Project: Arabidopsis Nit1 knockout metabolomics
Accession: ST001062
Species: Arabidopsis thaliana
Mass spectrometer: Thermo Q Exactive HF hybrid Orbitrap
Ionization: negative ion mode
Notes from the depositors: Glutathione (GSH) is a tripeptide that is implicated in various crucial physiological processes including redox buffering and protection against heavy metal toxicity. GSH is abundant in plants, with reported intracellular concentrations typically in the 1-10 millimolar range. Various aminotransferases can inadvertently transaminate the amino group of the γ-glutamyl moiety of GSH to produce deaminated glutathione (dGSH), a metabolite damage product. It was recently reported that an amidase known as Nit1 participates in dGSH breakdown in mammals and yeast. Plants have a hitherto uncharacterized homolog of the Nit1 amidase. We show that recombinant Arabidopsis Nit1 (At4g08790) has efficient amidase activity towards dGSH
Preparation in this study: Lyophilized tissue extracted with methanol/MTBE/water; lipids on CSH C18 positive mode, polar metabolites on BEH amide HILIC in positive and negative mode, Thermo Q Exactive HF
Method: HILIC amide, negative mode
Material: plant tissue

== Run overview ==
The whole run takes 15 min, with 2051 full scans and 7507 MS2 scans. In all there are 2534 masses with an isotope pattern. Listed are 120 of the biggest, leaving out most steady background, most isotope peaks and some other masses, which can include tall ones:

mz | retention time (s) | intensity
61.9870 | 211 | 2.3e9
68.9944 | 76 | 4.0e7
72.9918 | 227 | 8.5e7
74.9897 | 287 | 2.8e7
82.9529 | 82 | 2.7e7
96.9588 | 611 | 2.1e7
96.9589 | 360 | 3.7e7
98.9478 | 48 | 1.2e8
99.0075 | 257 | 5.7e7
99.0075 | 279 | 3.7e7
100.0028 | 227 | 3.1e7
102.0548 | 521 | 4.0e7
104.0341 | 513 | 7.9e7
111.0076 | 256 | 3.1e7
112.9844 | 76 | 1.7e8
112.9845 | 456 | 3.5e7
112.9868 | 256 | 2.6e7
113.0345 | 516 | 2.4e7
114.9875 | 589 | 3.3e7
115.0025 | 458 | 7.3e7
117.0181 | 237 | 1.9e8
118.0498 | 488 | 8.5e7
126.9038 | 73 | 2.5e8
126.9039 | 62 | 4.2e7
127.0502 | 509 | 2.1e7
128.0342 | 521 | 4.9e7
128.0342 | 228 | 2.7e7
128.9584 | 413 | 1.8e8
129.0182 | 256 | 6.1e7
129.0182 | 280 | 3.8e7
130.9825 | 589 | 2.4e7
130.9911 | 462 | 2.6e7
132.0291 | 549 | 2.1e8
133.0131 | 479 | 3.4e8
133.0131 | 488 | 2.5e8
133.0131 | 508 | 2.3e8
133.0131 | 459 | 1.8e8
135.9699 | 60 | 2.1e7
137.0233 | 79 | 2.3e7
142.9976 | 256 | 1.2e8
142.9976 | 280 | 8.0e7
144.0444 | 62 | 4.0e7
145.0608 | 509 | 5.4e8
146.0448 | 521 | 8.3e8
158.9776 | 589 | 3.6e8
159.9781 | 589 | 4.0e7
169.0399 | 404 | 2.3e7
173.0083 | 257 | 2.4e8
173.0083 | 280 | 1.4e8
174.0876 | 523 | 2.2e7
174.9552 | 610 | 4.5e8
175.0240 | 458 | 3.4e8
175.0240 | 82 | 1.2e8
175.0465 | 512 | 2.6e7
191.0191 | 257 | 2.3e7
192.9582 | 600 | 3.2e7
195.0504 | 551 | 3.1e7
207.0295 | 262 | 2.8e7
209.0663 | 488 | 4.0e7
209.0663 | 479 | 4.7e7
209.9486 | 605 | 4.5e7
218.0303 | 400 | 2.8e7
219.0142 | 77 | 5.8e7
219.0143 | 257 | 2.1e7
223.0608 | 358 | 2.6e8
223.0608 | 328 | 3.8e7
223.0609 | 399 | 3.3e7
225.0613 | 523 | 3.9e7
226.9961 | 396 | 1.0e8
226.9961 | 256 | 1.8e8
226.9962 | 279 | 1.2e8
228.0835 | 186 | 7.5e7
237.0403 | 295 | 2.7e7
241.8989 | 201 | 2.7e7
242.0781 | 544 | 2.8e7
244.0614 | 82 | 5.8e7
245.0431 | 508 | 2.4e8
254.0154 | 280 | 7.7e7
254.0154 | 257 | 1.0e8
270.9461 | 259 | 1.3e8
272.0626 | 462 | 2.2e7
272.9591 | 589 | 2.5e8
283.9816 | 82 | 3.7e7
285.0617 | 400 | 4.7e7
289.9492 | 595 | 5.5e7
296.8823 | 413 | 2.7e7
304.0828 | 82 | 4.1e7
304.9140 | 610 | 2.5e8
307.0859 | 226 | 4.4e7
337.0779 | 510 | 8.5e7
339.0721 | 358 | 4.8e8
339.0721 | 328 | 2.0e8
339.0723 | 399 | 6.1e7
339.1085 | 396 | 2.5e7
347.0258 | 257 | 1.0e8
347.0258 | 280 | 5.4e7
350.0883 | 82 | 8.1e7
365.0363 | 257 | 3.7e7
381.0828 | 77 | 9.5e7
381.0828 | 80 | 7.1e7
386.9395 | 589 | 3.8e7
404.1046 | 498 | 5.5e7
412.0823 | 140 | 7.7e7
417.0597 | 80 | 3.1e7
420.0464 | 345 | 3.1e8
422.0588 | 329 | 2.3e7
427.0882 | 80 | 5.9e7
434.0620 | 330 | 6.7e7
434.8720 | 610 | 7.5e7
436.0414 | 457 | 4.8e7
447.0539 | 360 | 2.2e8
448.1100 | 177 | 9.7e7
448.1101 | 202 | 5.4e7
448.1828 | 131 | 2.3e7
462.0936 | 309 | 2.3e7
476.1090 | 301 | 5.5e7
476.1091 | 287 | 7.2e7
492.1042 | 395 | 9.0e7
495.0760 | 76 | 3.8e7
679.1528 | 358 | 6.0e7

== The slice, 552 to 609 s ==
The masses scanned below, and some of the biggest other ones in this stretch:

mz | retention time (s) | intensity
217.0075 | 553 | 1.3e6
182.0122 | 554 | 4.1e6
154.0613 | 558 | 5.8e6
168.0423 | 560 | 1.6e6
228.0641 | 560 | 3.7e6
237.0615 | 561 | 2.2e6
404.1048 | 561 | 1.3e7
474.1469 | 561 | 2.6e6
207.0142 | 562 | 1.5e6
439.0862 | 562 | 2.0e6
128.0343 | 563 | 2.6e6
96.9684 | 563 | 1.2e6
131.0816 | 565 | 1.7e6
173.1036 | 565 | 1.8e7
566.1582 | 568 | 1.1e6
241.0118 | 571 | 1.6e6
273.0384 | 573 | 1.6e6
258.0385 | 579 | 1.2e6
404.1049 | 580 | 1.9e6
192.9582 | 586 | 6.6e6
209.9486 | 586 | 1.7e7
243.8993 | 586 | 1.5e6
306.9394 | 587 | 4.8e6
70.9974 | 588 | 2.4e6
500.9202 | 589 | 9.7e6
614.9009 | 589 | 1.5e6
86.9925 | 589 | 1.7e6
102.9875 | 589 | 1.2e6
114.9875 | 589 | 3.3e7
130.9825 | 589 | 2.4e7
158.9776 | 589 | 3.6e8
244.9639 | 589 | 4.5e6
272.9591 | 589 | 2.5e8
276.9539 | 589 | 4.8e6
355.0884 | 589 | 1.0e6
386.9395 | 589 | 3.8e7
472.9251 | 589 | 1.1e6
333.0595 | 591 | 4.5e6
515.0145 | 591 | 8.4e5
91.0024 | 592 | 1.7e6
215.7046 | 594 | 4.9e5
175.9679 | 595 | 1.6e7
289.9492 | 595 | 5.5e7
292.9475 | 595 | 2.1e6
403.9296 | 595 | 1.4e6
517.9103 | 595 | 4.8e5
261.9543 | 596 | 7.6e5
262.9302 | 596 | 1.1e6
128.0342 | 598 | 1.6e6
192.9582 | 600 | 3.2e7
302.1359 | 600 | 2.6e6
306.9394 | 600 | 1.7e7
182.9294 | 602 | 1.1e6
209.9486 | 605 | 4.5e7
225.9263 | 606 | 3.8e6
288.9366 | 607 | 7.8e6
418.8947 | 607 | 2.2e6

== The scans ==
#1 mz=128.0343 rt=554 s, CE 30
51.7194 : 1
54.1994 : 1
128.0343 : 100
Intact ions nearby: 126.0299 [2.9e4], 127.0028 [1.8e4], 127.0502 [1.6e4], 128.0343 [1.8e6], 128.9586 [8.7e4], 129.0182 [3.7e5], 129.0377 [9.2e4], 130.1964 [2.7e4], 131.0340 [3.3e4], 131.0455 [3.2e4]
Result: Composition C5H6NO3-; not identified further. This scan alone may not settle the call.

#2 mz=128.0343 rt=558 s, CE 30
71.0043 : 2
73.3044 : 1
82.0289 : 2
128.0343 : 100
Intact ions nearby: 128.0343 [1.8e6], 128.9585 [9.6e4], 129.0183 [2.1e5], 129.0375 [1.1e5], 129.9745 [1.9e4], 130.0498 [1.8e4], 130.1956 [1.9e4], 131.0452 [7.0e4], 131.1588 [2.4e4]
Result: Ion formula probably C5H6NO3-. This scan alone may not settle the call.

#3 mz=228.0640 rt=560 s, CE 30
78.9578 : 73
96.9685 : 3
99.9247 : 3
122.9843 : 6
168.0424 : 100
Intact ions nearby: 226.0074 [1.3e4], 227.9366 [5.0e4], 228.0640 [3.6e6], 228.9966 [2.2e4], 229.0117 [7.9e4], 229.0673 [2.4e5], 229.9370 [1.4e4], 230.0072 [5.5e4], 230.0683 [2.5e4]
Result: [M+HCOO]- of C5H14NO4P, probably Phosphocholine, C[N+](C)(C)CCOP(=O)([O-])O. Confidence 0.88.
Fragment ions: 168.0424: C4H11NO4P- (C2H4O2 lost); 122.9843: C2H4O4P-; 78.9578: O3P- metaphosphate
Possible structures (probability): Phosphocholine, C[N+](C)(C)CCOP(=O)([O-])O as [M+HCOO]- 88%; Demanyl phosphate, CN(C)CCOP(=O)(O)O as [M+CH3COO]- 3%; not listed 9%

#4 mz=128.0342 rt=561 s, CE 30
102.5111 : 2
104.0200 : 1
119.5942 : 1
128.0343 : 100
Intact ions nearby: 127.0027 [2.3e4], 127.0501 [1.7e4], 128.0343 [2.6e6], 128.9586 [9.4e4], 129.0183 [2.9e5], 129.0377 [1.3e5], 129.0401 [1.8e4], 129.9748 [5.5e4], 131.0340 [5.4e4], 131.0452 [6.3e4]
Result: Composition C5H6NO3-; not identified further. This scan alone may not settle the call.

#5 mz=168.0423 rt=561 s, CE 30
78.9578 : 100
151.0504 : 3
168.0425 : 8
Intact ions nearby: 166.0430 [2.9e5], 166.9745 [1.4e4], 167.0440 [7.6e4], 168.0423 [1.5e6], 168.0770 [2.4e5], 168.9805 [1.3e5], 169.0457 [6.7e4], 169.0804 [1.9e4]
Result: Appears at about the same time as scan 3, whose fragments include this mass, so it may be a piece broken off in the ion source. Without that clue: C4H11NO4P-; most likely C4H12NO4P as [M-H]-. No structure assigned. Confidence 0.89.
Fragment ions: 168.0425: precursor; 78.9578: O3P- (C4H11NO lost)
Possible structures for C4H12NO4P [M-H]- (probability): Demanyl phosphate, CN(C)CCOP(=O)(O)O 14%; not listed 86%

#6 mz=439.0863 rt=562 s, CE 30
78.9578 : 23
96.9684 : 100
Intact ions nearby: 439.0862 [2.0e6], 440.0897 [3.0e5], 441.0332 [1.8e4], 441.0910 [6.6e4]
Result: Ion formula probably C12H24O15P-. Confidence 0.67.
Fragment ions: 96.9684: H2O4P-; 78.9578: O3P-

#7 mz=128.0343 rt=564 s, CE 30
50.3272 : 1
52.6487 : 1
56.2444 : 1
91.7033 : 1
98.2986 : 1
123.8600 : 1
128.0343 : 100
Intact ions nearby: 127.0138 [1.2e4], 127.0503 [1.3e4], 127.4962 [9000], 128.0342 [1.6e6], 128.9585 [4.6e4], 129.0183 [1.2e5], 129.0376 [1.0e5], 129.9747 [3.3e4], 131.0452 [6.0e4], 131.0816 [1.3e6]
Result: Ion formula probably C5H6NO3-. This scan alone may not settle the call.

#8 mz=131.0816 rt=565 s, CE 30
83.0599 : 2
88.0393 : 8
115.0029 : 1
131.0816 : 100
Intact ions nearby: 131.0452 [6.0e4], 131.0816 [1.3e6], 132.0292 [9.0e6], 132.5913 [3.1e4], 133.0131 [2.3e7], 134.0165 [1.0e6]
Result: C5H11N2O2-; most likely C5H12N2O2 as [M-H]-. No structure assigned. This scan alone may not settle the call. Confidence 0.78.
Fragment ions: 131.0816: precursor; 88.0393: C3H6NO2- (C2H5N lost); 83.0599: C4H7N2- (CH4O2 lost)

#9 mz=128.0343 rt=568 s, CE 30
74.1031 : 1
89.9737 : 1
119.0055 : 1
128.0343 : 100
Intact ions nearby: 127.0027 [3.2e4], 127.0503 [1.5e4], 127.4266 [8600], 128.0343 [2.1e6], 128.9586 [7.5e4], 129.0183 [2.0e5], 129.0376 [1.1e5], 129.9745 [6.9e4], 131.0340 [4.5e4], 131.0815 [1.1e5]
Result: Ion formula probably C5H6NO3-. This scan alone may not settle the call.

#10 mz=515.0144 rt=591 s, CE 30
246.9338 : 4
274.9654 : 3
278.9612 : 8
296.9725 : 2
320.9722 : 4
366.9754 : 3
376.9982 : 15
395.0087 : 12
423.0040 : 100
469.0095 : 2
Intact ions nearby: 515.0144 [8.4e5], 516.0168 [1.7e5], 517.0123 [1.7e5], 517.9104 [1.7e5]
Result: Candidate ion formulas, none certain: C15H15O20-, score 0.37. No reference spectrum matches.

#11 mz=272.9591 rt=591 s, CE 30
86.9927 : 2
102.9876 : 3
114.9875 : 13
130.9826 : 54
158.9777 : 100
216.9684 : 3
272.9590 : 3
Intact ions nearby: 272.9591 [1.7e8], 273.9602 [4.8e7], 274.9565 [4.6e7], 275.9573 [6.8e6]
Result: Likely inorganic or metal-containing ion. Confidence 0.80.

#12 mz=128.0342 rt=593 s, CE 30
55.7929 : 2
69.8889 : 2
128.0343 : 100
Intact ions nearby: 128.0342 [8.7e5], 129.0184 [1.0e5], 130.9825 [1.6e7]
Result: Composition C5H6NO3-; not identified further. This scan alone may not settle the call.

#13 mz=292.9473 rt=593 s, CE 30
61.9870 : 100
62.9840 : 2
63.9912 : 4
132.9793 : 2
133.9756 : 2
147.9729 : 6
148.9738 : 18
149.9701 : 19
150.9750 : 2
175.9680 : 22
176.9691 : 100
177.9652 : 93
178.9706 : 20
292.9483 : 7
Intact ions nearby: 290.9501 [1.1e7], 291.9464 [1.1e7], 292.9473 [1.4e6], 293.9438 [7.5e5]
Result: Likely inorganic or metal-containing ion. Confidence 0.80.

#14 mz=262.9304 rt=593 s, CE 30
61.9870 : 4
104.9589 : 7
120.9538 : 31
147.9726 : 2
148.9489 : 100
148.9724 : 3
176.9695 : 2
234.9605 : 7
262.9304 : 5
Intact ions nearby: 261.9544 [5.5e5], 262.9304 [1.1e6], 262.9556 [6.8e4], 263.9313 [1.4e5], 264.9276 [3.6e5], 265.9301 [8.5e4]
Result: Likely inorganic or metal-containing ion. Confidence 0.80.

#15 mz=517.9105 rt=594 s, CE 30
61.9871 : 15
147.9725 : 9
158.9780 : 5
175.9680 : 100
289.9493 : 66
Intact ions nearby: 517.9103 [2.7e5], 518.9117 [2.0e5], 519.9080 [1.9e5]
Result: Likely inorganic or metal-containing ion. Confidence 0.80.

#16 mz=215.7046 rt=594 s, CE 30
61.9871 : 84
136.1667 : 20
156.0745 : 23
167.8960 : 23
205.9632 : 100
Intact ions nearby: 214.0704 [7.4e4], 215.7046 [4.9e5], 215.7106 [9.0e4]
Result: Likely inorganic or metal-containing ion. Confidence 0.65.

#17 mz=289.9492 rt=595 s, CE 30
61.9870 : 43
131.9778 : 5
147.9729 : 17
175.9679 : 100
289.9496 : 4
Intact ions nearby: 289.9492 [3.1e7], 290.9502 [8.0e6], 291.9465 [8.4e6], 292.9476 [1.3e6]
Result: Likely inorganic or metal-containing ion. Confidence 0.80.

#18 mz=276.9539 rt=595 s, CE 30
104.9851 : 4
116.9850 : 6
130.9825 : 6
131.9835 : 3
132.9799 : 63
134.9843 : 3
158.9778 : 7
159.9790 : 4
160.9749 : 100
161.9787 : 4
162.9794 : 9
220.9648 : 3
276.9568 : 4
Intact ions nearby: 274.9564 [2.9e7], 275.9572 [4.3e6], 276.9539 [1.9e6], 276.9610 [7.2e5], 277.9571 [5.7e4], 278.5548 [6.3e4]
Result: Likely inorganic or metal-containing ion. Confidence 0.80.

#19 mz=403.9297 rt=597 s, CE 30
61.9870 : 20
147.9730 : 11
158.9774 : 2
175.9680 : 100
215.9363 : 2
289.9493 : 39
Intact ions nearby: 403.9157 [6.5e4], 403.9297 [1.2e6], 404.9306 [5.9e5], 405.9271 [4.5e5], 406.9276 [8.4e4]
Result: Likely inorganic or metal-containing ion. Confidence 0.80.

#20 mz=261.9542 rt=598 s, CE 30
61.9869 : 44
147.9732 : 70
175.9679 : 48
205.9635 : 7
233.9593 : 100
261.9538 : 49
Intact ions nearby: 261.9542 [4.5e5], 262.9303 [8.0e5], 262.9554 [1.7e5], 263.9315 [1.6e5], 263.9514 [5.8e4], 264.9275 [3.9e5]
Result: Likely inorganic or metal-containing ion. Confidence 0.80.

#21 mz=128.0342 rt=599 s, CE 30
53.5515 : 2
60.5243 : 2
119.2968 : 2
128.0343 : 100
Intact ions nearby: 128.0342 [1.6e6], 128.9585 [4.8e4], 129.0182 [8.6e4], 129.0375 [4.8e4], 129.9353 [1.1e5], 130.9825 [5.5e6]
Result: Ion formula probably C5H6NO3-. This scan alone may not settle the call.

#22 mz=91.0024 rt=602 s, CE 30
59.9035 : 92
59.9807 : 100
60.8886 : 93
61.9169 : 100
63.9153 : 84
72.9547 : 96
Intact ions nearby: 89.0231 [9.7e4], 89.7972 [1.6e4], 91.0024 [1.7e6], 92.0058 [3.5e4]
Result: Likely inorganic or metal-containing ion. Confidence 0.65.

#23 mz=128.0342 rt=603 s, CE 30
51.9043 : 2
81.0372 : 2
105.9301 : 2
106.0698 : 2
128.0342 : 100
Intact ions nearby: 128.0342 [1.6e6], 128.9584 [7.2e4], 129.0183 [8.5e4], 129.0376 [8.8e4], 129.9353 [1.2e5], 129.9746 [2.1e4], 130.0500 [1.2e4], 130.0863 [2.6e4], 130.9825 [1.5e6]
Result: Ion formula probably C5H6NO3-. This scan alone may not settle the call.

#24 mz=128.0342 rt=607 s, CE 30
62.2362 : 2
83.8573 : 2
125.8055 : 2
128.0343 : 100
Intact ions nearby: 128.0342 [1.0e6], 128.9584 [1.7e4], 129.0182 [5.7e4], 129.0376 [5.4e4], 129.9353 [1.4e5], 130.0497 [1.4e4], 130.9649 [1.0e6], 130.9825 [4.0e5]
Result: Ion formula probably C5H6NO3-. This scan alone may not settle the call.

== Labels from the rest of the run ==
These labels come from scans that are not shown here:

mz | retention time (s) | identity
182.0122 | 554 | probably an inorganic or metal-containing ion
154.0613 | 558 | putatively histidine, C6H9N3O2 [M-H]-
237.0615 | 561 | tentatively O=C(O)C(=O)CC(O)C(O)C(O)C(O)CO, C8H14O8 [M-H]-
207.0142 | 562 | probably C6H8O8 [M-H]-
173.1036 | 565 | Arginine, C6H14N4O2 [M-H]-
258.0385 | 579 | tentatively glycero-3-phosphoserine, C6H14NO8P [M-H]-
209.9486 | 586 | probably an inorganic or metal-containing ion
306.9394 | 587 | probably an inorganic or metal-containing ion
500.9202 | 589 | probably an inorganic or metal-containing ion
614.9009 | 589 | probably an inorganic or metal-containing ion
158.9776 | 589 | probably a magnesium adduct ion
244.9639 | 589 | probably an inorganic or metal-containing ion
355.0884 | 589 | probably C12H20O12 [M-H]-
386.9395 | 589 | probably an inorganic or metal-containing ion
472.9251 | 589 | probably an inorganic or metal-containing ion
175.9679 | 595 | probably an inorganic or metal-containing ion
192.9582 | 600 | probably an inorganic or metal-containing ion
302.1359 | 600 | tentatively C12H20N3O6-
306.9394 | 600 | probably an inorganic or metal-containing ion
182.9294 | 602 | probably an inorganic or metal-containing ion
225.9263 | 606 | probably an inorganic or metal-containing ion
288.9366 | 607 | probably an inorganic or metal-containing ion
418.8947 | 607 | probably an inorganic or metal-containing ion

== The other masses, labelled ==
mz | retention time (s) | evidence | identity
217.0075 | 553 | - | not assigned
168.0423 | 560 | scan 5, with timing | C4H11NO4P-, probably an in-source fragment of the molecule that gives 228.0641 (likely Phosphocholine)
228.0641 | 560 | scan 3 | likely Phosphocholine, C5H14NO4P [M+HCOO]-
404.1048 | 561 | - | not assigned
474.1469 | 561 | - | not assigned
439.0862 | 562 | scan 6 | tentatively C12H24O15P-
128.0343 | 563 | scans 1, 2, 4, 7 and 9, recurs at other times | probably C5H6NO3- (perhaps background, or a peak's tail)
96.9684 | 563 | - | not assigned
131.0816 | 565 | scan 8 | probably C5H12N2O2 [M-H]-
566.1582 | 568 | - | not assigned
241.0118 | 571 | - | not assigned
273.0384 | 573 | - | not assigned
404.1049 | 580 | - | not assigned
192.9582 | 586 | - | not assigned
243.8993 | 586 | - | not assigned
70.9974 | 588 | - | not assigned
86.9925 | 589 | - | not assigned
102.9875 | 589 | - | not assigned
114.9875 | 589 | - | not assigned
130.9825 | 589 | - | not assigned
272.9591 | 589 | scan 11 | probably an inorganic or metal-containing ion
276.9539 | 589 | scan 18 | probably an inorganic or metal-containing ion
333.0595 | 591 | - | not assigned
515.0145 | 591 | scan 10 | not assigned
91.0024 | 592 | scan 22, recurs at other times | probably an inorganic or metal-containing ion (perhaps background, or a peak's tail)
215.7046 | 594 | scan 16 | probably an inorganic or metal-containing ion
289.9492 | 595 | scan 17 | probably an inorganic or metal-containing ion
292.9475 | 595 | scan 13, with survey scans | probably an isotope peak of 289.9492
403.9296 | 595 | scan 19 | probably an inorganic or metal-containing ion
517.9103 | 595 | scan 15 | probably an inorganic or metal-containing ion
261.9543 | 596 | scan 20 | probably an inorganic or metal-containing ion
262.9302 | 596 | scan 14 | probably an inorganic or metal-containing ion
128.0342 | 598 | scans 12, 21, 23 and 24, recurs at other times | probably C5H6NO3- (perhaps background, or a peak's tail)
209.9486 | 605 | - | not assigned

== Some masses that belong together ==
- At 560 s, 2 masses probably come from one molecule, likely Phosphocholine (C5H14NO4P): 228.0641 [M+HCOO]- and 168.0423 fragment.